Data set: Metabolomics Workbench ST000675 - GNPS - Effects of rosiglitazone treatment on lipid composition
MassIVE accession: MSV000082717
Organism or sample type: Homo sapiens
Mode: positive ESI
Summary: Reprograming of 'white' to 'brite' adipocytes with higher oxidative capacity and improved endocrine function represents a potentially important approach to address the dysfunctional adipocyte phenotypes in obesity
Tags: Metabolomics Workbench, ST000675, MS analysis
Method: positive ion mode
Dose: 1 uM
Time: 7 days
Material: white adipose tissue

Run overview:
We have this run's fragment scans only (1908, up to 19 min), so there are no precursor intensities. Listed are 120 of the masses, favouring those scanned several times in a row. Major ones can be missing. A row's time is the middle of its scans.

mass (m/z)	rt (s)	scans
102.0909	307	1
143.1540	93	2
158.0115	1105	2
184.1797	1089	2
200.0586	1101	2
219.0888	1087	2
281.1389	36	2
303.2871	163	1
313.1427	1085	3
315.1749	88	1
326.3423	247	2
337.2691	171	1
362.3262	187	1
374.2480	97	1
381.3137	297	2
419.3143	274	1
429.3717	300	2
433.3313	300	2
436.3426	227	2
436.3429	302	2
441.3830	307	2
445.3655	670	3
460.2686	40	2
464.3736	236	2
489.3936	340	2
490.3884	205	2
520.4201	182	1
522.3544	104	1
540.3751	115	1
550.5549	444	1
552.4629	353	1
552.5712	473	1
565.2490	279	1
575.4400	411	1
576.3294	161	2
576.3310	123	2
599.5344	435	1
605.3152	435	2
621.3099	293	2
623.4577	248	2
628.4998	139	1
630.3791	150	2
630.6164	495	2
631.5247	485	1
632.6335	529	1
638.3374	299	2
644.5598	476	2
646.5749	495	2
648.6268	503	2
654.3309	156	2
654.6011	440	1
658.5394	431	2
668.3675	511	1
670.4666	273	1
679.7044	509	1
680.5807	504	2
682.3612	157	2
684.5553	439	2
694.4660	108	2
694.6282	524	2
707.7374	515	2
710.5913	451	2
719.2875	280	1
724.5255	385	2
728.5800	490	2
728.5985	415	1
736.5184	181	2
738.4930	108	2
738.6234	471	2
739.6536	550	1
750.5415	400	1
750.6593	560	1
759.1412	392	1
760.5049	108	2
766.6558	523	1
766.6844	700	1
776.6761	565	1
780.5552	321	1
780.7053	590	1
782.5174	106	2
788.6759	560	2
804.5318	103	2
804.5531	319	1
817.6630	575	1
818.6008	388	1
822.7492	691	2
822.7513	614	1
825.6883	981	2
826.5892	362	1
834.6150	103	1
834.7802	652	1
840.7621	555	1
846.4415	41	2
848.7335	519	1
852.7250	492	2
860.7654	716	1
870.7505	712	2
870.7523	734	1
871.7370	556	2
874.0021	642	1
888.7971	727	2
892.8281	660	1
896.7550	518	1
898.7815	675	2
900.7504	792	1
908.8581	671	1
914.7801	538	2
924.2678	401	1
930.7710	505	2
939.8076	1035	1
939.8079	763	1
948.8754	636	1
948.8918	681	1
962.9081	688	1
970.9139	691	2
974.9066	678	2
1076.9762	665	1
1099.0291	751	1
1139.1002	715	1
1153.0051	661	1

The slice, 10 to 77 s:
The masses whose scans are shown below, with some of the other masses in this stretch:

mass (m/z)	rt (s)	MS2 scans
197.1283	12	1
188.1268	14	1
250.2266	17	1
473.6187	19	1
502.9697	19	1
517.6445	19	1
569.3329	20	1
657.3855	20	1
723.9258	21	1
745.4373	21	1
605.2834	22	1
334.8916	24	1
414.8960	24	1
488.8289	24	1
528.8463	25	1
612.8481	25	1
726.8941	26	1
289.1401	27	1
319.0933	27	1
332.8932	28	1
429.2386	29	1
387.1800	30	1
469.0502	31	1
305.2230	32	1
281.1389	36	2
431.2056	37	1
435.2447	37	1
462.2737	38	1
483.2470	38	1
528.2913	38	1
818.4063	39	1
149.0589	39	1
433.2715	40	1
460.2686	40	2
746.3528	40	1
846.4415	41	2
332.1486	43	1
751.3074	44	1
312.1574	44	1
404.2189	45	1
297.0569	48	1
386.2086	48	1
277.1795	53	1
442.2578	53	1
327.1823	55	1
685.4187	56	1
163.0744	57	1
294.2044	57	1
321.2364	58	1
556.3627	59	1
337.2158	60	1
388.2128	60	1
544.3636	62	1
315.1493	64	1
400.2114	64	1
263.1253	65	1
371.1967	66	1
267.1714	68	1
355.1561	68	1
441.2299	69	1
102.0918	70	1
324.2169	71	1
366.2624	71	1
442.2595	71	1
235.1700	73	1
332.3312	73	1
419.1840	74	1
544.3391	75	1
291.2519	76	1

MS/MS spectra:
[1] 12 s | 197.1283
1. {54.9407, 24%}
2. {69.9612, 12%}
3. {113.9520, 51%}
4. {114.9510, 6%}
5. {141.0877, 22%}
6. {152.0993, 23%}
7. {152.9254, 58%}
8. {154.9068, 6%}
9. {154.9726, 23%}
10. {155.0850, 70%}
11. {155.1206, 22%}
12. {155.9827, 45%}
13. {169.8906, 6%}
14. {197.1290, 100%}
Ion formula probably C10H17N2O2+. This ion alone may not settle the call. Much of the strong signal is not assigned to this ion.

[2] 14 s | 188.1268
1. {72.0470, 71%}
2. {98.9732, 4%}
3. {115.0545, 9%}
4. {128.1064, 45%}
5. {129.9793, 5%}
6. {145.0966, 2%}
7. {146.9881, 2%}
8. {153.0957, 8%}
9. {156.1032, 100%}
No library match. No confident formula. Neutral losses: C2H4O2 to 128.1064.

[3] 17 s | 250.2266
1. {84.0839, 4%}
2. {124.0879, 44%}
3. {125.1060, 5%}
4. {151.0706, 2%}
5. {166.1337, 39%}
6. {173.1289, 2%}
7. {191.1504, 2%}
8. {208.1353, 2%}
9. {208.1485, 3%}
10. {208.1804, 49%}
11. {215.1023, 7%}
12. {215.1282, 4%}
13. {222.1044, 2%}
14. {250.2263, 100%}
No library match. Tentative formulas, best first: C15H28N3+, score 0.26. Neutral losses: C3H6 to 208.1804.

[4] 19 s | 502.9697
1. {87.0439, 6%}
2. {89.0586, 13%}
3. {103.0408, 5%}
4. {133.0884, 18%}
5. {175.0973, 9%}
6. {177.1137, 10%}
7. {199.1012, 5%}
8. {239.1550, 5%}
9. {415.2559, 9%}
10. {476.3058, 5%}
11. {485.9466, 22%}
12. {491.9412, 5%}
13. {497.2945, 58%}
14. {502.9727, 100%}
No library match. No confident formula. Neutral losses: NH3 to 485.9466. Low-mass fragments fit 89.0586 C4H9O2+, 87.0439 C4H7O2+. Often a marker: 89.0586 (polyethylene glycol unit); isomers are possible.

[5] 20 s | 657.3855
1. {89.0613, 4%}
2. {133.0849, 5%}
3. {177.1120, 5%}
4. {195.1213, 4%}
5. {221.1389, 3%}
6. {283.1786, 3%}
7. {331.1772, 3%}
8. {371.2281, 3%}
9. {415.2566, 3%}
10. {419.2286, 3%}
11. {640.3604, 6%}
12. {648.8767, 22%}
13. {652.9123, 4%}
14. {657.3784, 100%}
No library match. No confident formula. Neutral losses: NH3 to 640.3604. Low-mass fragments fit 89.0613 C4H9O2+. Often a marker: 89.0613 (polyethylene glycol unit); isomers are possible.

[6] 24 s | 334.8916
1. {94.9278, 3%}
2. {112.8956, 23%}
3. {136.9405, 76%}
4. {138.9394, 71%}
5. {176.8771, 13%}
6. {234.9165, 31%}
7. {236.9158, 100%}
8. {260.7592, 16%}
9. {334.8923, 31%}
Likely inorganic or metal-containing ion. Estimated probability 0.80.

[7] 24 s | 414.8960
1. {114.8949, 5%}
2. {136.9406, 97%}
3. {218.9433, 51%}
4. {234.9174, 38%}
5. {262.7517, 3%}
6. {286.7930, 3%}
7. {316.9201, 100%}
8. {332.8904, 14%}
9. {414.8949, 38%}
Likely inorganic or metal-containing ion. Estimated probability 0.80.

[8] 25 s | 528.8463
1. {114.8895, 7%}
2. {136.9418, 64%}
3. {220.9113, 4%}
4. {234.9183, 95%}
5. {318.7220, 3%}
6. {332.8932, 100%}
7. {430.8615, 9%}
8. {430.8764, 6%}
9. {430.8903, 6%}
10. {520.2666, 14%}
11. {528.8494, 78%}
Likely inorganic or metal-containing ion. Estimated probability 0.80.

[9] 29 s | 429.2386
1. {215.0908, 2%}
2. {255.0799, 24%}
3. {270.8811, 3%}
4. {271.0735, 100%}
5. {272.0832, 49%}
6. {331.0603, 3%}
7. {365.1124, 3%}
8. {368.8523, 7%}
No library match. Tentative formulas, best first: C22H38O6P+, score 0.50.

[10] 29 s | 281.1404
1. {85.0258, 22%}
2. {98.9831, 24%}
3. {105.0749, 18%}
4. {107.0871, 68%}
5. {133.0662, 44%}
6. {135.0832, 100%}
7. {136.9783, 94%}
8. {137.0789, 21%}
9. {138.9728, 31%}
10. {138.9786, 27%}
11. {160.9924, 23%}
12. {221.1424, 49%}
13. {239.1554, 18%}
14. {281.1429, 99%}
Ion formula probably C15H21O5+. This scan alone may not settle the call.

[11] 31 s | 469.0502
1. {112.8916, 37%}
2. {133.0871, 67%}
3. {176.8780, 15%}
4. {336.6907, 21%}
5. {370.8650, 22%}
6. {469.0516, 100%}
Ion formula probably C25H18KO5S+. This ion alone may not settle the call.

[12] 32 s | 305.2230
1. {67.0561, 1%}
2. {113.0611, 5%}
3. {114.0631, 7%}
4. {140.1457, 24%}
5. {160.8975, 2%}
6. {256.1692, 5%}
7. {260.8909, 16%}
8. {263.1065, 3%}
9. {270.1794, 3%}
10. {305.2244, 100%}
The ion is C18H29N2O2+. This scan alone may not settle the call.

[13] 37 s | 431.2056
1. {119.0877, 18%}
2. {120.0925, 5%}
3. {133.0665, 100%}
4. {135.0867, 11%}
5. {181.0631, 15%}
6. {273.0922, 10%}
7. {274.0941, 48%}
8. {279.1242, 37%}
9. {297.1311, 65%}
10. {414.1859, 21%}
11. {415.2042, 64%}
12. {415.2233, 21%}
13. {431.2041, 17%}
The ion is C24H31O7+. This scan alone may not settle the call.

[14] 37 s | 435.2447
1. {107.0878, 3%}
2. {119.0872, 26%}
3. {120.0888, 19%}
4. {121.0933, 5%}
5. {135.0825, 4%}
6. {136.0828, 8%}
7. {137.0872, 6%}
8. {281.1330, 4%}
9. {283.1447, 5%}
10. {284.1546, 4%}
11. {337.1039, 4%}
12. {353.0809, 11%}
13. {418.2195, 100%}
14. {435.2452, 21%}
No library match. Tentative formulas, best first: C22H35N4O3S+, score 0.08. Neutral losses: NH3 to 418.2195.

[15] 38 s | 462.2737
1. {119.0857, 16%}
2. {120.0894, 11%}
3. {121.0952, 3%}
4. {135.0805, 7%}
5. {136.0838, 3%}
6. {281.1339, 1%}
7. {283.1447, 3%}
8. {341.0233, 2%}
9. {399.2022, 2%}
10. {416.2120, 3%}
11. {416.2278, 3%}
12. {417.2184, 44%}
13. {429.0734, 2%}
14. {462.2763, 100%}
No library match. No confident formula. Neutral losses: C2H7N to 417.2184. Low-mass fragments fit 119.0857 C9H11+.

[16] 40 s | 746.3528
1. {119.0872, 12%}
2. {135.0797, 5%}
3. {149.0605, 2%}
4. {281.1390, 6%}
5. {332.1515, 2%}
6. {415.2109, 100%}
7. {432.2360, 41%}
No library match. Tentative formulas, best first: C42H52NO11+, score 0.16; C35H56NO16+, score 0.14.

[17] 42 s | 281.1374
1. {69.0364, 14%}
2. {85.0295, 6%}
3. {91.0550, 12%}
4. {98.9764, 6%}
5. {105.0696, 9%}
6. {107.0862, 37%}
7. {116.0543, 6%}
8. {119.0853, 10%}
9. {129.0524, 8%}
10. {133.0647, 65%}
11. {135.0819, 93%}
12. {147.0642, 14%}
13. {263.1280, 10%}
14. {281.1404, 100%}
The ion is C15H21O5+. Estimated probability 0.99.
Peak assignments: 281.1404 = precursor; 263.1280 = C15H19O4+ loss of H2O; 147.0642 = C6H11O4+; 135.0819 = C9H11O+; 133.0647 = C9H9O+; 119.0853 = C9H11+; 107.0862 = C8H11+; 105.0696 = C8H9+; 91.0550 = C7H7+; 85.0295 = C4H5O2+

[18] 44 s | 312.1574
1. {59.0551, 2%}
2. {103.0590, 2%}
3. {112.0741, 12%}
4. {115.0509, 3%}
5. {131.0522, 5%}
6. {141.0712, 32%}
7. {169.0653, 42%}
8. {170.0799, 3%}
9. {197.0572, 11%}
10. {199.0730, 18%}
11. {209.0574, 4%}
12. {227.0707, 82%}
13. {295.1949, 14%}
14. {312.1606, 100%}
The ion is C19H22NO3+. This scan alone may not settle the call. Estimated probability 0.96.
Peak assignments: 312.1606 = precursor; 227.0707 = C14H11O3+ loss of C5H11N; 169.0653 = C12H9O+; 141.0712 = C11H9+

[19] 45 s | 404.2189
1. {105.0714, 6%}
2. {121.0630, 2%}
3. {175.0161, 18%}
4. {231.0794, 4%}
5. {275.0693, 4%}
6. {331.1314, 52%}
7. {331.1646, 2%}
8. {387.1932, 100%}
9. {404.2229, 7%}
Likely metal adduct ion. Estimated probability 0.57.

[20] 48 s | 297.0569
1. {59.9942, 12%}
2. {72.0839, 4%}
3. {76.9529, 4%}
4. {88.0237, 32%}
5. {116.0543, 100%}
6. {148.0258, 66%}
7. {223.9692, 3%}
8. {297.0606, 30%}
Disulfiram, C10H20N2S4, [M+H]+, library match (level 2). SMILES CCN(CC)C(=S)SSC(=S)N(CC)CC

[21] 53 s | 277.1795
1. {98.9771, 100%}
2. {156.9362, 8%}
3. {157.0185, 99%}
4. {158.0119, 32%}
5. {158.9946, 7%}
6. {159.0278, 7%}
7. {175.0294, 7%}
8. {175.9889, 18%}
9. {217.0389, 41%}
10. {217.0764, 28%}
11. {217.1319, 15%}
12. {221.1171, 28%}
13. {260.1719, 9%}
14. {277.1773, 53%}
Reads as calcium adduct ion (CaC11H29N2O3+). Estimated probability 0.70.

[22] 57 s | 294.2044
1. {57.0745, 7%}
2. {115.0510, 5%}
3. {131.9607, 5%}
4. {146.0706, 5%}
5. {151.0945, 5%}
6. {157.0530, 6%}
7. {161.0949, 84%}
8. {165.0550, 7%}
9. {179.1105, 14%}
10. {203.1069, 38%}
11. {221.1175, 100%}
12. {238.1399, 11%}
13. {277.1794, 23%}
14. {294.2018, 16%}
Formula only (level 4): ion C17H28NO3+; adduct uncertain.
Peak assignments: 277.1794 = C17H25O3+ loss of NH3; 221.1175 = C13H17O3+ loss of C4H11N; 165.0550 = C9H9O3+

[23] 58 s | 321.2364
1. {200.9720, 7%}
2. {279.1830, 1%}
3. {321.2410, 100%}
Ion formula probably C18H34NaO3+. This ion alone may not settle the call.

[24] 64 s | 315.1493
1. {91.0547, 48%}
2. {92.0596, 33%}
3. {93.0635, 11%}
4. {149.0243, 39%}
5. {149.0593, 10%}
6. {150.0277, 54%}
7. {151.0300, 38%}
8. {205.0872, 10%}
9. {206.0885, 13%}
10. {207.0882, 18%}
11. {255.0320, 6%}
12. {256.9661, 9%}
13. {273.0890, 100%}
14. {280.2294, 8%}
Ion formula probably C19H21O4+. What was isolated is the M+2 isotope of that ion.

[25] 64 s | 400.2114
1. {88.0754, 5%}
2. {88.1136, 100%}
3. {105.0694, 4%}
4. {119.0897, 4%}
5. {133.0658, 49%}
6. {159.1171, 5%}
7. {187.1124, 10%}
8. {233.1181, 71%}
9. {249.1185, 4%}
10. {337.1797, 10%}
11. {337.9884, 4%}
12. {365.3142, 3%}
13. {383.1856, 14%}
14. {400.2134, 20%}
Ion formula probably C23H30NO5+. Estimated probability 0.72.
Peak assignments: 400.2134 = precursor; 383.1856 = C23H27O5+ loss of NH3; 337.1797 = C22H25O3+ loss of CH5NO2; 233.1181 = C14H17O3+; 187.1124 = C13H15O+; 159.1171 = C12H15+; 133.0658 = C9H9O+

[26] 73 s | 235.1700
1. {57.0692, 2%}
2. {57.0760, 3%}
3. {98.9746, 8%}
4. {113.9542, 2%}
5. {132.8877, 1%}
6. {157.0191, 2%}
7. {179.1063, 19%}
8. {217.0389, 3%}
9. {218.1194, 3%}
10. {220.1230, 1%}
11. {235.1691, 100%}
Ion C15H23O2+, likely [M+H]+ of C15H22O2; structure open.

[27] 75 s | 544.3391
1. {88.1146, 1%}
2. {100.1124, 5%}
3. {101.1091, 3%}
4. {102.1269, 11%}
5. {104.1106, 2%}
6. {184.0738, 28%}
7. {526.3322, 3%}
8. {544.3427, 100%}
Ion C28H51NO7P+, likely [M+H]+ of C28H50NO7P; structure open. Estimated probability 0.88. Likely class: Glycerophospholipids.
Peak assignments: 544.3427 = precursor; 526.3322 = C28H49NO6P+ loss of H2O; 184.0738 = C5H15NO4P+; 102.1269 = C6H16N+; 100.1124 = C6H14N+

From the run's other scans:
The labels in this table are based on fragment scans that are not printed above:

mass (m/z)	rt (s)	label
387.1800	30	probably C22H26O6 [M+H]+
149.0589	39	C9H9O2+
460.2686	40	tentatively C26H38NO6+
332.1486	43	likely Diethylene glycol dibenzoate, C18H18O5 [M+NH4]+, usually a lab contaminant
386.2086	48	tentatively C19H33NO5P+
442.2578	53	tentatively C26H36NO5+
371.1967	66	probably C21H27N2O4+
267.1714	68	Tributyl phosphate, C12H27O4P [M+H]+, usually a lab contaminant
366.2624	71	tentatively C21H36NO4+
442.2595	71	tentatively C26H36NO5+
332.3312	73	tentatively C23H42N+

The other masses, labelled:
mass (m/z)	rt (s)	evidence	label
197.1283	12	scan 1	tentatively C10H17N2O2+ (the spectrum may be mixed)
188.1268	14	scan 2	no label
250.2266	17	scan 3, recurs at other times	no label (perhaps background, or a peak's tail)
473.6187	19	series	likely a PEG-type polymer or detergent, in a series 44.026 Da apart in neutral mass
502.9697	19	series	likely a PEG-type polymer or detergent, in a series 44.026 Da apart in neutral mass
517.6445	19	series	likely a PEG-type polymer or detergent, in a series 44.026 Da apart in neutral mass
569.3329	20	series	likely a PEG-type polymer or detergent, in a series 44.026 Da apart in neutral mass
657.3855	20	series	likely a PEG-type polymer or detergent, in a series 44.026 Da apart in neutral mass
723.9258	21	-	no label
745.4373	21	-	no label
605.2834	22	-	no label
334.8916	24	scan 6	probably an inorganic or metal-containing ion
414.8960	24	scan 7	probably an inorganic or metal-containing ion
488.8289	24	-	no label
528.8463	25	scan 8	probably an inorganic or metal-containing ion
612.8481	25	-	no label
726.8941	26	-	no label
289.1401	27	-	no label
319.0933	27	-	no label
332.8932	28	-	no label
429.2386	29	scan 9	no label
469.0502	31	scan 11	tentatively C25H18KO5S+
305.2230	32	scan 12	probably C18H29N2O2+
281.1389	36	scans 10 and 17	tentatively C15H21O5+
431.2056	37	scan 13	probably C24H31O7+
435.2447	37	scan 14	no label
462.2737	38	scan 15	no label
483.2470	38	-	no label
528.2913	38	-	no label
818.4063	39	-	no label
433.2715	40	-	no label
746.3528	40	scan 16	no label
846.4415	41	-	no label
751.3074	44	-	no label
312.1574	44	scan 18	probably C19H22NO3+
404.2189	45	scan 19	probably a metal adduct ion
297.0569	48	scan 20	putatively Disulfiram, C10H20N2S4 [M+H]+
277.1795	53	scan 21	probably a calcium adduct ion
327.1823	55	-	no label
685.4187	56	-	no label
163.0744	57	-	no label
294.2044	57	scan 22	C17H28NO3+
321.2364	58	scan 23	tentatively C18H34NaO3+
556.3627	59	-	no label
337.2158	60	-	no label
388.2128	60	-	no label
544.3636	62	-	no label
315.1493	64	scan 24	perhaps an isotope peak of C19H21O4+
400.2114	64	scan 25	tentatively C23H30NO5+
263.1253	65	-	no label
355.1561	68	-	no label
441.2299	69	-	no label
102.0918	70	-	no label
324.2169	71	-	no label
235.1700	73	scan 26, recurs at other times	probably C15H22O2 [M+H]+ (perhaps background, or a peak's tail)
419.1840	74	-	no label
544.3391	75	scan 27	probably C28H50NO7P [M+H]+
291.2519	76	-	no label